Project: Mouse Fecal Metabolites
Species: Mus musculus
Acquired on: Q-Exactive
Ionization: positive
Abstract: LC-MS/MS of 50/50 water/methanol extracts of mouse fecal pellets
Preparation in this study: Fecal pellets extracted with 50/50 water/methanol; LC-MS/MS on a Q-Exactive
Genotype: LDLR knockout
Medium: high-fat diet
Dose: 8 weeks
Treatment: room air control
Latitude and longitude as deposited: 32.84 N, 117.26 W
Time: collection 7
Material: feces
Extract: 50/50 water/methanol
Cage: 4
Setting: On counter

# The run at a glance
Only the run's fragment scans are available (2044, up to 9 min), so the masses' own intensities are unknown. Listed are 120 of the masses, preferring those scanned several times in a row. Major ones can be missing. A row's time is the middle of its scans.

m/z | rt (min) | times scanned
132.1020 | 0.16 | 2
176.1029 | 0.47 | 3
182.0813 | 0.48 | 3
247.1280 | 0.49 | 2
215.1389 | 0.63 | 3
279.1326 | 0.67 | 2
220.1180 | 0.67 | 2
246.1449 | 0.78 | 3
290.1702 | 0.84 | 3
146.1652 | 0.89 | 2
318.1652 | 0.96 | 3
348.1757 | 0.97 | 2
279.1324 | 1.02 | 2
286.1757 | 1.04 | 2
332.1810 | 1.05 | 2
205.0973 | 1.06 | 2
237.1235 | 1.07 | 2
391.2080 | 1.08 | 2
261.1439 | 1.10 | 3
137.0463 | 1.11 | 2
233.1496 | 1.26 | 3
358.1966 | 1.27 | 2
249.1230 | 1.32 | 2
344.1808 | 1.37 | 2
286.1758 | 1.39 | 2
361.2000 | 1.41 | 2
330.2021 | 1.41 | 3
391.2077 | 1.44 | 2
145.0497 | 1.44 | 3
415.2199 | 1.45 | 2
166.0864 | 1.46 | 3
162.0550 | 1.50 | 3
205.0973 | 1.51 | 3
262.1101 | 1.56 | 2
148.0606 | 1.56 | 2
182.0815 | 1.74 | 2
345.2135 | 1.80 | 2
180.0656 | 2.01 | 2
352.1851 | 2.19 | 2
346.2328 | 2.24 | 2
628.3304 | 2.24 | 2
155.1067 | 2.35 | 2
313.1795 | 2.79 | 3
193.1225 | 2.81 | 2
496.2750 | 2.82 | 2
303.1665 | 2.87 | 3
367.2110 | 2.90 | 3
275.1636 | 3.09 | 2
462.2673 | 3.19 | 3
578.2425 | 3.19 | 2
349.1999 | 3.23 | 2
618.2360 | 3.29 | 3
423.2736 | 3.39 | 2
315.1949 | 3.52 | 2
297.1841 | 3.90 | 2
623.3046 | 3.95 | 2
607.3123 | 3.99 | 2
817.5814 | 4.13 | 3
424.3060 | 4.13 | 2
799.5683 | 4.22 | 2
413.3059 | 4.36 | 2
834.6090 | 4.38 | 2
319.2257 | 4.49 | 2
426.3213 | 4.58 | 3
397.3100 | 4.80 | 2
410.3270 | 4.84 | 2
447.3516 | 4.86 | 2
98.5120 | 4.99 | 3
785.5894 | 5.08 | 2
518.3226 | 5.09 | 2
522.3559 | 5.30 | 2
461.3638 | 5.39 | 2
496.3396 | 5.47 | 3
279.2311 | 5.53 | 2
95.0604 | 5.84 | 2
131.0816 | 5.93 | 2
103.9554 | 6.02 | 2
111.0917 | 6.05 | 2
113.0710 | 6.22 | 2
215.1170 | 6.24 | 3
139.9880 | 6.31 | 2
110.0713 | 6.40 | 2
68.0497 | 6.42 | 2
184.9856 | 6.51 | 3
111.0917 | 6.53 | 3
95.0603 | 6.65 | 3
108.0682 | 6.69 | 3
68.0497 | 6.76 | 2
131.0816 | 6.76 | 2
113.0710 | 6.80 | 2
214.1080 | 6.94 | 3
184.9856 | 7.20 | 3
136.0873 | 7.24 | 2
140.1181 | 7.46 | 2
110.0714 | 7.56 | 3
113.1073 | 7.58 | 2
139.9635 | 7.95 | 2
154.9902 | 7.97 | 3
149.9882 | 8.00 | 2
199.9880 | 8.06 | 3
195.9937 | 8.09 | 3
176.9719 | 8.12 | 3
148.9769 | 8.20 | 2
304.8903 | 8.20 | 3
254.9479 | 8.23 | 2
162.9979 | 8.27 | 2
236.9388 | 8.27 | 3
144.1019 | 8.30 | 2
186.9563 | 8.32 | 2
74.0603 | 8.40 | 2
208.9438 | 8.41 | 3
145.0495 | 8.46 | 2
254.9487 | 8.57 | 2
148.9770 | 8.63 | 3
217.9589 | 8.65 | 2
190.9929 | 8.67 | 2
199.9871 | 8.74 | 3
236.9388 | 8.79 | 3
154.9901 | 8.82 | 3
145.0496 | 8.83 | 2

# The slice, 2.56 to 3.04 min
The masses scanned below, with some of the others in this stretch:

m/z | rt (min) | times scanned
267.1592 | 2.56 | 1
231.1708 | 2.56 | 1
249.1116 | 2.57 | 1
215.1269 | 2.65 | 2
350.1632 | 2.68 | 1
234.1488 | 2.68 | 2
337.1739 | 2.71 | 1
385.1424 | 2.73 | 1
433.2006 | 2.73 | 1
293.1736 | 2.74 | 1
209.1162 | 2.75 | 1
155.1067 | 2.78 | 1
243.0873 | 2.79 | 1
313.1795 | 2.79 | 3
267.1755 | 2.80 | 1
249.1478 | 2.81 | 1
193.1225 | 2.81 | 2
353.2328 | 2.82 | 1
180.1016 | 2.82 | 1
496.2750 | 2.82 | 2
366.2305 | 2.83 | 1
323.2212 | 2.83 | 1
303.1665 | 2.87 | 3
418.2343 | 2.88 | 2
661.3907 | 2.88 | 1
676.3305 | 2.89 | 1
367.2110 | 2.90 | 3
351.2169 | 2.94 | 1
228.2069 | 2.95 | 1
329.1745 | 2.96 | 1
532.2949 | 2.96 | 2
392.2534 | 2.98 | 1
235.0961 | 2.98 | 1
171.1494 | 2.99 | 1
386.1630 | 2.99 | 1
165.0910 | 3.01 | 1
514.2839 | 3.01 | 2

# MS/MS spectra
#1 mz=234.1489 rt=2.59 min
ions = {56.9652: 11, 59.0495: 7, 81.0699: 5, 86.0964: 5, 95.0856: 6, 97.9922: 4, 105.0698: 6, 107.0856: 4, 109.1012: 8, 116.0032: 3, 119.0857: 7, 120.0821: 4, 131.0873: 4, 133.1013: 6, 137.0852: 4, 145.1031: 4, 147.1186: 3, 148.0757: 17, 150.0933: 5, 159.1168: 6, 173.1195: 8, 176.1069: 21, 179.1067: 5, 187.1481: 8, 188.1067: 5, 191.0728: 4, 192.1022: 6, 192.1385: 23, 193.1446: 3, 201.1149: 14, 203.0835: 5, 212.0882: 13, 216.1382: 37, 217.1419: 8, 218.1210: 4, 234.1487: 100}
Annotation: The ion is C14H20NO2+.
Assigned peaks: m/z 234.1487 precursor; m/z 216.1382 C14H18NO+ loss of H2O; m/z 192.1385 C12H18NO+ loss of C2H2O; m/z 192.1022 C11H14NO2+ loss of C3H6; m/z 188.1067 C12H14NO+ loss of C2H6O; m/z 179.1067 C11H15O2+ loss of C3H5N; m/z 176.1069 C11H14NO+ loss of C3H6O; m/z 159.1168 C12H15+ loss of C2H5NO2; m/z 148.0757 C9H10NO+ loss of C5H10O; m/z 133.1013 C10H13+; m/z 120.0821 C8H10N+; m/z 119.0857 C9H11+; m/z 109.1012 C8H13+; m/z 107.0856 C8H11+; m/z 105.0698 C8H9+; m/z 95.0856 C7H11+; m/z 86.0964 C5H12N+; m/z 81.0699 C6H9+; m/z 59.0495 C3H7O+

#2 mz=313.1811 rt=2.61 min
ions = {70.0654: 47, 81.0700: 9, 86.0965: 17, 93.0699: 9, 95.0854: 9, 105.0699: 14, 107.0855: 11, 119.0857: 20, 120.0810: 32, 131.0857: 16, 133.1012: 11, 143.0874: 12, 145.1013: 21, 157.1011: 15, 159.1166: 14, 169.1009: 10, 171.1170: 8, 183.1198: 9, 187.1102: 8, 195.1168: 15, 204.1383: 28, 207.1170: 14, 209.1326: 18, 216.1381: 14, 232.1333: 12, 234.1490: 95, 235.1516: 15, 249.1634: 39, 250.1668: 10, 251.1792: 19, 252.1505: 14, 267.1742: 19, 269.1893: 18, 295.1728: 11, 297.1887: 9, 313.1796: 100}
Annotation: Precursor loses CH2O2 to 267.1742. Small ions: 171.1170 C13H15+, 159.1166 C12H15+, 157.1011 C12H13+, 145.1013 C11H13+, 133.1012 C10H13+, 131.0857 C10H11+, 120.0810 C8H10N+, 119.0857 C9H11+, 107.0855 C8H11+, 105.0699 C8H9+, 95.0854 C7H11+, 93.0699 C7H9+, 86.0965 C5H12N+, 81.0700 C6H9+, 70.0654 C4H8N+. Often a marker: 120.0810 (phenylalanine immonium), 86.0965 (leucine or isoleucine immonium), 70.0654 (proline immonium); isomers are possible.

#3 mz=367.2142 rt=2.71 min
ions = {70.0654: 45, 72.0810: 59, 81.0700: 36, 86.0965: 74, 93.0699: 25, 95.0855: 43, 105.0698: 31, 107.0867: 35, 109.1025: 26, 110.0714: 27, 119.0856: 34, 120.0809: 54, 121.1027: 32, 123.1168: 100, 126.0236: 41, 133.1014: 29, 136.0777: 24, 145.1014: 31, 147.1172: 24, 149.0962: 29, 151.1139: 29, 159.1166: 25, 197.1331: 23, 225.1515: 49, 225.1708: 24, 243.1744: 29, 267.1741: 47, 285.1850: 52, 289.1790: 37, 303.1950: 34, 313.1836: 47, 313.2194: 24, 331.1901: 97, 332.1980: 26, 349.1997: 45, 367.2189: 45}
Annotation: Precursor loses 3 H2O to 313.1836. Small ions: 159.1166 C12H15+, 147.1172 C11H15+, 145.1014 C11H13+, 133.1014 C10H13+, 123.1168 C9H15+, 120.0809 C8H10N+, 119.0856 C9H11+, 109.1025 C8H13+, 107.0867 C8H11+, 105.0698 C8H9+, 95.0855 C7H11+, 93.0699 C7H9+, 86.0965 C5H12N+, 81.0700 C6H9+, 72.0810 C4H10N+, 70.0654 C4H8N+. Often a marker: 120.0809 (phenylalanine immonium), 86.0965 (leucine or isoleucine immonium), 70.0654 (proline immonium); isomers are possible.

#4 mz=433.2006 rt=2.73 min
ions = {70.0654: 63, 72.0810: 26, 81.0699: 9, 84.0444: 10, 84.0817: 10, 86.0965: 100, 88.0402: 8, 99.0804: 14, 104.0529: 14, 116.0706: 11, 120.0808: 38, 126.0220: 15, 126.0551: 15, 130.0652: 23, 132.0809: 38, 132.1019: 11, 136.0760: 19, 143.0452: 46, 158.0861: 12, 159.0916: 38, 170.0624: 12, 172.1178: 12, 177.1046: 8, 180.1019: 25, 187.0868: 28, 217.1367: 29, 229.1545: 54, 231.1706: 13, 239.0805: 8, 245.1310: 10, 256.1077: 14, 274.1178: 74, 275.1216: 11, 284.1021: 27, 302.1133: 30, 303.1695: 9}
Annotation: Small ions: 132.0809 C9H10N+, 130.0652 C9H8N+, 120.0808 C8H10N+, 116.0706 C5H10NO2+, 88.0402 C3H6NO2+, 86.0965 C5H12N+, 84.0817 C5H10N+, 84.0444 C4H6NO+, 81.0699 C6H9+, 72.0810 C4H10N+, 70.0654 C4H8N+. Often a marker: 130.0652 (indole methylene), 120.0808 (phenylalanine immonium), 86.0965 (leucine or isoleucine immonium); isomers are possible. Candidate ion formulas, none certain: C19H33N2O7S+, score 0.09.

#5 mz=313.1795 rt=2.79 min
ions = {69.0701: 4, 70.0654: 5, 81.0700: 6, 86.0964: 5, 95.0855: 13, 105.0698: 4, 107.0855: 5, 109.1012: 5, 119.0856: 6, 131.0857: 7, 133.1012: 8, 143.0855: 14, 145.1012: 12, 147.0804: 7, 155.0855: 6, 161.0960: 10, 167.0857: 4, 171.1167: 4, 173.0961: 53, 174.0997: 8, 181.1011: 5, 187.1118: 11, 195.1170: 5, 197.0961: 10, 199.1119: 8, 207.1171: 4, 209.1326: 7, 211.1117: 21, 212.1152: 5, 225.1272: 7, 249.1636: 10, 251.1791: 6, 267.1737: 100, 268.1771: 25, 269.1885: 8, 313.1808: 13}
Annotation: The ion is C20H25O3+.
Assigned peaks: m/z 313.1808 precursor; m/z 269.1885 C19H25O+ loss of CO2; m/z 267.1737 C19H23O+ loss of CH2O2; m/z 251.1791 C19H23+ loss of CH2O3; m/z 249.1636 C19H21+ loss of CH2O2 + H2O; m/z 225.1272 C16H17O+ loss of C4H8O2; m/z 211.1117 C15H15O+; m/z 209.1326 C16H17+; m/z 199.1119 C14H15O+; m/z 197.0961 C14H13O+; m/z 195.1170 C15H15+; m/z 187.1118 C13H15O+; m/z 181.1011 C14H13+; m/z 173.0961 C12H13O+; m/z 161.0960 C11H13O+; m/z 155.0855 C12H11+; m/z 147.0804 C10H11O+; m/z 145.1012 C11H13+; m/z 143.0855 C11H11+; m/z 133.1012 C10H13+; m/z 131.0857 C10H11+; m/z 119.0856 C9H11+; m/z 109.1012 C8H13+; m/z 107.0855 C8H11+; m/z 105.0698 C8H9+; m/z 95.0855 C7H11+; m/z 81.0700 C6H9+

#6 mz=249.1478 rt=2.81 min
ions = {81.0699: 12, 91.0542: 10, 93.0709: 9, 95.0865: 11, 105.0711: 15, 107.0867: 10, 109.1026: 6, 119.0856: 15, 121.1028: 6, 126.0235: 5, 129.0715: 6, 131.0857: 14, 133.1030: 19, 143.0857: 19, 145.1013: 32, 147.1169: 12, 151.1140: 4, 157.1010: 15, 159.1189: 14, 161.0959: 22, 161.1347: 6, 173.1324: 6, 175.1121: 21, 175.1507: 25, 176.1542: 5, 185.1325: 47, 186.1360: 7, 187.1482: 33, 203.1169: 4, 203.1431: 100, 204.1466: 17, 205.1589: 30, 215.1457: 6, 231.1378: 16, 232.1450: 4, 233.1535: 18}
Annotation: Ion C15H21O3+, likely [M+H]+ of C15H20O3; structure open.
Assigned peaks: m/z 231.1378 C15H19O2+ loss of H2O; m/z 205.1589 C14H21O+ loss of CO2; m/z 203.1431 C14H19O+ loss of CH2O2; m/z 187.1482 C14H19+ loss of CH2O3; m/z 185.1325 C14H17+ loss of CH2O2 + H2O; m/z 175.1121 C12H15O+ loss of C3H6O2; m/z 173.1324 C13H17+ loss of C2H4O3; m/z 161.0959 C11H13O+ loss of C4H8O2; m/z 157.1010 C12H13+ loss of C3H8O3; m/z 147.1169 C11H15+; m/z 145.1013 C11H13+; m/z 143.0857 C11H11+; m/z 131.0857 C10H11+; m/z 119.0856 C9H11+; m/z 107.0867 C8H11+; m/z 105.0711 C8H9+; m/z 95.0865 C7H11+; m/z 93.0709 C7H9+; m/z 91.0542 C7H7+; m/z 81.0699 C6H9+

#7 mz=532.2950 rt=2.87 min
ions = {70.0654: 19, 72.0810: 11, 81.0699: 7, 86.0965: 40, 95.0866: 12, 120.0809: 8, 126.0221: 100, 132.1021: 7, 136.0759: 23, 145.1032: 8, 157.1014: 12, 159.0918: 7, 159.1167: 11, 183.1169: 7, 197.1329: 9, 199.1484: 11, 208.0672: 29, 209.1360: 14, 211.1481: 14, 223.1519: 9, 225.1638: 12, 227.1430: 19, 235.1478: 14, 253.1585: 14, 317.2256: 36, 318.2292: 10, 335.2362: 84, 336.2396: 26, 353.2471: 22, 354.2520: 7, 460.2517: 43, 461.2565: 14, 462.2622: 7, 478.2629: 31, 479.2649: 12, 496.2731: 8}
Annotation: Ion C26H46NO8S+, likely [M+H]+ of C26H45NO8S; structure open. Class: Steroids and steroid derivatives.
Assigned peaks: m/z 496.2731 C26H42NO6S+ loss of 2 H2O; m/z 478.2629 C26H40NO5S+ loss of 3 H2O; m/z 460.2517 C26H38NO4S+; m/z 353.2471 C24H33O2+; m/z 335.2362 C24H31O+; m/z 317.2256 C24H29+; m/z 253.1585 C18H21O+; m/z 235.1478 C18H19+; m/z 227.1430 C16H19O+; m/z 225.1638 C17H21+; m/z 223.1519 C14H23S+; m/z 211.1481 C16H19+; m/z 209.1360 C13H21S+; m/z 199.1484 C15H19+; m/z 197.1329 C15H17+; m/z 183.1169 C14H15+; m/z 159.1167 C12H15+; m/z 157.1014 C12H13+; m/z 145.1032 C8H17S+; m/z 136.0759 C8H10NO+; m/z 132.1021 C6H14NO2+; m/z 126.0221 C2H8NO3S+; m/z 120.0809 C8H10N+; m/z 95.0866 C7H11+; m/z 86.0965 C5H12N+; m/z 81.0699 C6H9+; m/z 72.0810 C4H10N+; m/z 70.0654 C4H8N+
Ranked candidates for C26H45NO8S [M+H]+: CC(CCC(=O)NCCS(=O)(=O)O)C1CCC2(O)C3C(O)CC4CC(O)CC(O)C4(C)C3CCC12C (0.04); CC(CCC(=O)NCCS(=O)(=O)O)C1CCC2C3C(O)C(O)C4CC(O)CCC4(C)C3CC(O)C12C (in silico) (0.03); CC(CCC(=O)NCCS(=O)(=O)O)C1C(O)CC2C3C(O)C(O)C4CC(O)CCC4(C)C3CCC21C (in silico) (0.03); other (0.90)

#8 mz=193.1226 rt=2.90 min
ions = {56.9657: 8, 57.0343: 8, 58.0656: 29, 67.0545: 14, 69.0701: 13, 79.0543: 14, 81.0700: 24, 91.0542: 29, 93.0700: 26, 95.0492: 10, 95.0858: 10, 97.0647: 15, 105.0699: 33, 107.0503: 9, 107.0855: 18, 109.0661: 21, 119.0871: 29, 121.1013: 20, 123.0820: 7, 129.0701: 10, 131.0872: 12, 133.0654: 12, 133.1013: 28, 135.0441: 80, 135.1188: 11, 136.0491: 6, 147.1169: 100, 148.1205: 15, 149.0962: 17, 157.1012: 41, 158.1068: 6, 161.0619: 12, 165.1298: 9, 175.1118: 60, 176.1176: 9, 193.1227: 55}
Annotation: The ion is C12H17O2+. Possibly formed in the source.
Assigned peaks: m/z 193.1227 precursor; m/z 175.1118 C12H15O+ loss of H2O; m/z 157.1012 C12H13+ loss of 2 H2O; m/z 149.0962 C10H13O+ loss of C2H4O; m/z 147.1169 C11H15+ loss of CH2O2; m/z 135.0441 C8H7O2+ loss of C4H10; m/z 133.1013 C10H13+ loss of C2H4O2; m/z 133.0654 C9H9O+ loss of C3H8O; m/z 129.0701 C10H9+; m/z 121.1013 C9H13+ loss of C3H4O2; m/z 109.0661 C7H9O+ loss of C5H8O; m/z 107.0855 C8H11+ loss of C4H6O2; m/z 107.0503 C7H7O+ loss of C5H10O; m/z 105.0699 C8H9+ loss of C4H8O2; m/z 97.0647 C6H9O+ loss of C6H8O; m/z 95.0858 C7H11+ loss of C5H6O2; m/z 95.0492 C6H7O+ loss of C6H10O; m/z 93.0700 C7H9+; m/z 91.0542 C7H7+; m/z 81.0700 C6H9+; m/z 79.0543 C6H7+; m/z 69.0701 C5H9+; m/z 67.0545 C5H7+; m/z 57.0343 C3H5O+

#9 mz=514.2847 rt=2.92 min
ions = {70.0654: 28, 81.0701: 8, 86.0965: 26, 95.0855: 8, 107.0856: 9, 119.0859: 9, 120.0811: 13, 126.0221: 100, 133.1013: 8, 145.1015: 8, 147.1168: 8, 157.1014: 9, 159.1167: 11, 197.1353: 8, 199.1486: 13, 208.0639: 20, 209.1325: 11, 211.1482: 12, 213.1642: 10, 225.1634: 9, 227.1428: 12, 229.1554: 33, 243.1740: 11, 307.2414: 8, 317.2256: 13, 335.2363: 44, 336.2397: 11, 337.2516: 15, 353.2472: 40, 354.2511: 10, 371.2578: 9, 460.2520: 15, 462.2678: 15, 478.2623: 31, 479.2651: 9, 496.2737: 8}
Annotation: Appears at about the same time as scan 7, and together they fit one molecule, C26H45NO8S, as [M+H]+ there and [M+H-H2O]+ here. So this ion is probably C26H44NO7S+.
Assigned peaks: m/z 496.2737 C26H42NO6S+ loss of H2O; m/z 478.2623 C26H40NO5S+ loss of 2 H2O; m/z 460.2520 C26H38NO4S+ loss of 3 H2O; m/z 371.2578 C24H35O3+; m/z 353.2472 C24H33O2+; m/z 337.2516 C24H33O+; m/z 335.2363 C24H31O+; m/z 317.2256 C24H29+; m/z 307.2414 C23H31+; m/z 243.1740 C17H23O+; m/z 227.1428 C16H19O+; m/z 225.1634 C17H21+; m/z 213.1642 C16H21+; m/z 211.1482 C16H19+; m/z 209.1325 C16H17+; m/z 208.0639 C7H14NO4S+; m/z 199.1486 C15H19+; m/z 197.1353 C12H21S+; m/z 159.1167 C12H15+; m/z 157.1014 C12H13+; m/z 147.1168 C11H15+; m/z 145.1015 C11H13+; m/z 133.1013 C10H13+; m/z 126.0221 C2H8NO3S+; m/z 120.0811 C8H10N+; m/z 119.0859 C9H11+; m/z 107.0856 C8H11+; m/z 95.0855 C7H11+; m/z 86.0965 C5H12N+; m/z 81.0701 C6H9+; m/z 70.0654 C4H8N+
Ranked candidates for C26H43NO7S [M+H]+: 7-oxo-taurodeoxycholate, CC(CCC(=O)NCCS(=O)(=O)O)C1CCC2C3C(=O)CC4CC(O)CCC4(C)C3CC(O)C12C (0.18); CC(CCC(=O)NCCS(=O)(=O)O)C1CCC2C3C(=O)C(O)C4CC(O)CCC4(C)C3CCC12C (in silico) (0.04); CC(CCC(=O)NCCS(=O)(=O)O)C1CC(O)C2=C3CCC4CC(O)CCC4(C)C3CC(O)C21C (in silico) (0.03); other (0.75)

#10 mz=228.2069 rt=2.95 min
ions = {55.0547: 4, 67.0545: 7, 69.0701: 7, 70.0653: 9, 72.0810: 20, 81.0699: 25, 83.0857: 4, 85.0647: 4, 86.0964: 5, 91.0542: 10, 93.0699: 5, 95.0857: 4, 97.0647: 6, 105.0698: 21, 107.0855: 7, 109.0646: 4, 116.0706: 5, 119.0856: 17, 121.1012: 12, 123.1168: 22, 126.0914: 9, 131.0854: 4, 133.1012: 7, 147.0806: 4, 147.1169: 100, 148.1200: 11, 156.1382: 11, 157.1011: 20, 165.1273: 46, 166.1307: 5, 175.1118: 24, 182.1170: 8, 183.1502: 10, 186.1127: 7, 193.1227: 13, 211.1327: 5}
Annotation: Tentative composition C12H26N3O+. The call may need more than this one scan.

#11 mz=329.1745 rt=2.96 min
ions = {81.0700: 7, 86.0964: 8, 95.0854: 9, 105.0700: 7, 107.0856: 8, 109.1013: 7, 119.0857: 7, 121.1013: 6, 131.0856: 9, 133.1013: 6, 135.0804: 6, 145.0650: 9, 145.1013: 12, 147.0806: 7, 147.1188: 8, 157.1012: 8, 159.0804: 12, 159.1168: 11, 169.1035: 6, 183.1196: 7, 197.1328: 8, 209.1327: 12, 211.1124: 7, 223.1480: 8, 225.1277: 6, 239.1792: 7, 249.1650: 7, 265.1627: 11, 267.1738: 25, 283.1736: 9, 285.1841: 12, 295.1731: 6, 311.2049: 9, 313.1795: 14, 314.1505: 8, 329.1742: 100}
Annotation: Precursor loses CO2 to 285.1841, C5H8O4 to 197.1328. Small ions: 159.1168 C12H15+, 157.1012 C12H13+, 145.1013 C11H13+, 133.1013 C10H13+, 131.0856 C10H11+, 121.1013 C9H13+, 119.0857 C9H11+, 109.1013 C8H13+, 107.0856 C8H11+, 105.0700 C8H9+, 95.0854 C7H11+, 86.0964 C5H12N+, 81.0700 C6H9+. Often a marker: 86.0964 (leucine or isoleucine immonium); isomers are possible.

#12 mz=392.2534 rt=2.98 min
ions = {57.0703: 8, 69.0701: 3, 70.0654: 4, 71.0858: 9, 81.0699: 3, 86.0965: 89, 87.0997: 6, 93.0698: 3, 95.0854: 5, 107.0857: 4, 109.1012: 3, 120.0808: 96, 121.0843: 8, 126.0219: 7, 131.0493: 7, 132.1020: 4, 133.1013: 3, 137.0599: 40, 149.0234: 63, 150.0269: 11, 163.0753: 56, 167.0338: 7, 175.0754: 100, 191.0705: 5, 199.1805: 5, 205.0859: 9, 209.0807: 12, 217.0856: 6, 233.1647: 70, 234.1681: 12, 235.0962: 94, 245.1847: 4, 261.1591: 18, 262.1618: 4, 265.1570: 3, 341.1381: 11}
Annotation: Ion C21H34N3O4+, likely [M+H]+ of C21H33N3O4; structure open.
Assigned peaks: m/z 261.1591 C15H21N2O2+; m/z 235.0962 C13H15O4+; m/z 233.1647 C14H21N2O+; m/z 217.0856 C13H13O3+; m/z 209.0807 C11H13O4+; m/z 205.0859 C12H13O3+; m/z 199.1805 C11H23N2O+; m/z 191.0705 C11H11O3+; m/z 175.0754 C11H11O2+; m/z 167.0338 C8H7O4+; m/z 163.0753 C10H11O2+; m/z 149.0234 C8H5O3+; m/z 137.0599 C8H9O2+; m/z 132.1020 C6H14NO2+; m/z 131.0493 C9H7O+; m/z 120.0808 C8H10N+; m/z 95.0854 C7H11+; m/z 86.0965 C5H12N+; m/z 71.0858 C5H11+; m/z 70.0654 C4H8N+; m/z 57.0703 C4H9+
Ranked candidates for C21H33N3O4 [M+H]+: Leu-Phe-Leu, CC(C)CC(N)C(=O)NC(Cc1ccccc1)C(=O)NC(CC(C)C)C(=O)O (0.09); Leu-Phe-Ile, CCC(C)C(NC(=O)C(Cc1ccccc1)NC(=O)C(N)CC(C)C)C(=O)O (0.08); Ile-Phe-Ile, CCC(C)C(N)C(=O)NC(Cc1ccccc1)C(=O)NC(C(=O)O)C(C)CC (0.07); Ile-Phe-Leu, CCC(C)C(N)C(=O)NC(Cc1ccccc1)C(=O)NC(CC(C)C)C(=O)O (0.07); Phe-Ile-Leu, CCC(C)C(NC(=O)C(N)Cc1ccccc1)C(=O)NC(CC(C)C)C(=O)O (0.04); other (0.65)

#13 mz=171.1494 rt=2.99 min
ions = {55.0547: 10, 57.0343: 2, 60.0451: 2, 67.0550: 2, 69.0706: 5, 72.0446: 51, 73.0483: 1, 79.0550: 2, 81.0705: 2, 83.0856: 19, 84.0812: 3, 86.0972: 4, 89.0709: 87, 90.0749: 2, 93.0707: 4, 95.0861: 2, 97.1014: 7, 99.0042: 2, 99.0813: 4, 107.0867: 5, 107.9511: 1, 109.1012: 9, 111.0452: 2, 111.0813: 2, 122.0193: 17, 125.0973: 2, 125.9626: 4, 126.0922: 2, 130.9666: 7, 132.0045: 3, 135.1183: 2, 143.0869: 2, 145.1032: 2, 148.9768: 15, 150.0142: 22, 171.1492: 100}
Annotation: [M+H]+ of C9H18N2O; best candidate, uncertain: 3-Cyclohexyl-1,1-dimethylurea, CN(C)C(=O)NC1CCCCC1.
Assigned peaks: m/z 171.1492 precursor; m/z 109.1012 C8H13+ loss of CH6N2O; m/z 107.0867 C8H11+; m/z 99.0813 C6H11O+ loss of C3H8N2; m/z 97.1014 C7H13+ loss of C2H6N2O; m/z 93.0707 C7H9+; m/z 89.0709 C3H9N2O+ loss of C6H10; m/z 86.0972 C5H12N+ loss of C4H7NO; m/z 83.0856 C6H11+ loss of C3H8N2O; m/z 72.0446 C3H6NO+ loss of C6H13N; m/z 69.0706 C5H9+; m/z 55.0547 C4H7+
Ranked candidates for C9H18N2O [M+H]+: 3-Cyclohexyl-1,1-dimethylurea, CN(C)C(=O)NC1CCCCC1 (0.62); other (0.38)

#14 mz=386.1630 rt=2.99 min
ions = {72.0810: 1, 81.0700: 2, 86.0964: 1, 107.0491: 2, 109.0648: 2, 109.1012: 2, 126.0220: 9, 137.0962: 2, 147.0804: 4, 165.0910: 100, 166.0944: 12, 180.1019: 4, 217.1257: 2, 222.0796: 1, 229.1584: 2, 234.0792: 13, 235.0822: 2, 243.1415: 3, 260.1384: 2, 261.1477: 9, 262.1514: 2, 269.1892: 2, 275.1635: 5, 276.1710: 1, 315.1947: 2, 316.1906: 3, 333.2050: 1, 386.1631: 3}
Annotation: [M+H]+ of C18H27NO6S; best candidate, uncertain: alpha-CEHC taurine, Cc1c(C)c2c(c(C)c1O)CCC(C)(CCC(=O)NCCS(=O)(=O)O)O2. Class: Benzopyrans.
Assigned peaks: m/z 386.1631 precursor; m/z 275.1635 C17H23O3+; m/z 261.1477 C16H21O3+; m/z 234.0792 C9H16NO4S+; m/z 165.0910 C10H13O2+; m/z 147.0804 C10H11O+; m/z 126.0220 C2H8NO3S+
Ranked candidates for C18H27NO6S [M+H]+: alpha-CEHC taurine, Cc1c(C)c2c(c(C)c1O)CCC(C)(CCC(=O)NCCS(=O)(=O)O)O2 (0.68); other (0.32)

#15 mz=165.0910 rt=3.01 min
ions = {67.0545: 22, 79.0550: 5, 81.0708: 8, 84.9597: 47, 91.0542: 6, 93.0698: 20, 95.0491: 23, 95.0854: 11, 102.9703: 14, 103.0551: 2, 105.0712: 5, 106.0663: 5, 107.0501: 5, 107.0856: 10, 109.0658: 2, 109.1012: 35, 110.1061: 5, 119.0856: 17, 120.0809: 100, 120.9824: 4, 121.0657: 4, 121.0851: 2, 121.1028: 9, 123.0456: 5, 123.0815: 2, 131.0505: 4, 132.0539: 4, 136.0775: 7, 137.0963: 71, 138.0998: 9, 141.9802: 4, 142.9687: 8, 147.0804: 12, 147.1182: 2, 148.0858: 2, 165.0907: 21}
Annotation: Precursor loses H2O to 147.0804, CO to 137.0963, CH2O2 to 119.0856. Small ions: 120.0809 C8H10N+, 119.0856 C9H11+, 109.1012 C8H13+, 107.0856 C8H11+, 107.0501 C7H7O+, 95.0854 C7H11+, 93.0698 C7H9+, 91.0542 C7H7+, 81.0708 C6H9+, 67.0545 C5H7+. Often a marker: 120.0809 (phenylalanine immonium); isomers are possible.

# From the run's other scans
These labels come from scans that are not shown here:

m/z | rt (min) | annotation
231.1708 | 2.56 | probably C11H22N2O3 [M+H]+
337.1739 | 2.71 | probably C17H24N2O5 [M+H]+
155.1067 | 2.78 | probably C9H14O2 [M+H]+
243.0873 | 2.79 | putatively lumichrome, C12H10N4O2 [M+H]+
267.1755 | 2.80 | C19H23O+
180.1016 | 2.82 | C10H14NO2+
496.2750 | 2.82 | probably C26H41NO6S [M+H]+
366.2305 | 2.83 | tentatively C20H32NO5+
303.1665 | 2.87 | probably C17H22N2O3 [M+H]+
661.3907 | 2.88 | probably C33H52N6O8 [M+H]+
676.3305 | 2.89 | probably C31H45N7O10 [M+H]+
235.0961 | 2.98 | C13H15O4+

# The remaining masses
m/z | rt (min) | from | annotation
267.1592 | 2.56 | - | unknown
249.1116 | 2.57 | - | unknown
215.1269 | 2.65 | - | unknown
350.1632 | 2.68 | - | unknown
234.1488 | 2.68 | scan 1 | C14H20NO2+
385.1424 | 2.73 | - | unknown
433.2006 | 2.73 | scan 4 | unknown
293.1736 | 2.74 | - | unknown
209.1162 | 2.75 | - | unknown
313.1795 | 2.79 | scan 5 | C20H25O3+
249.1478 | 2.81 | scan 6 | probably C15H20O3 [M+H]+
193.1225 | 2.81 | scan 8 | C12H17O2+
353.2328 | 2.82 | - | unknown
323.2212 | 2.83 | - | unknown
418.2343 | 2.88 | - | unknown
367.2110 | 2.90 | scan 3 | unknown
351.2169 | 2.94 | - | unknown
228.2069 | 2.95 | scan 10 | tentatively C12H26N3O+
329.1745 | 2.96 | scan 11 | unknown
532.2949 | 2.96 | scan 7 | probably C26H45NO8S [M+H]+
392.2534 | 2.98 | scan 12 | probably C21H33N3O4 [M+H]+
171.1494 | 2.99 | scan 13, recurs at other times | tentatively 3-Cyclohexyl-1,1-dimethylurea, C9H18N2O [M+H]+ (perhaps background, or a peak's tail)
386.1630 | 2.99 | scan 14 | tentatively alpha-CEHC taurine, C18H27NO6S [M+H]+
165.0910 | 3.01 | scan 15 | unknown
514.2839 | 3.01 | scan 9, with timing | probably [M+H-H2O]+ of the molecule that gives 532.2949 (C26H45NO8S)

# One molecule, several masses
- At 2.96 min, 2 masses probably come from one molecule, C26H45NO8S: 532.2949 [M+H]+ and 514.2839 [M+H-H2O]+.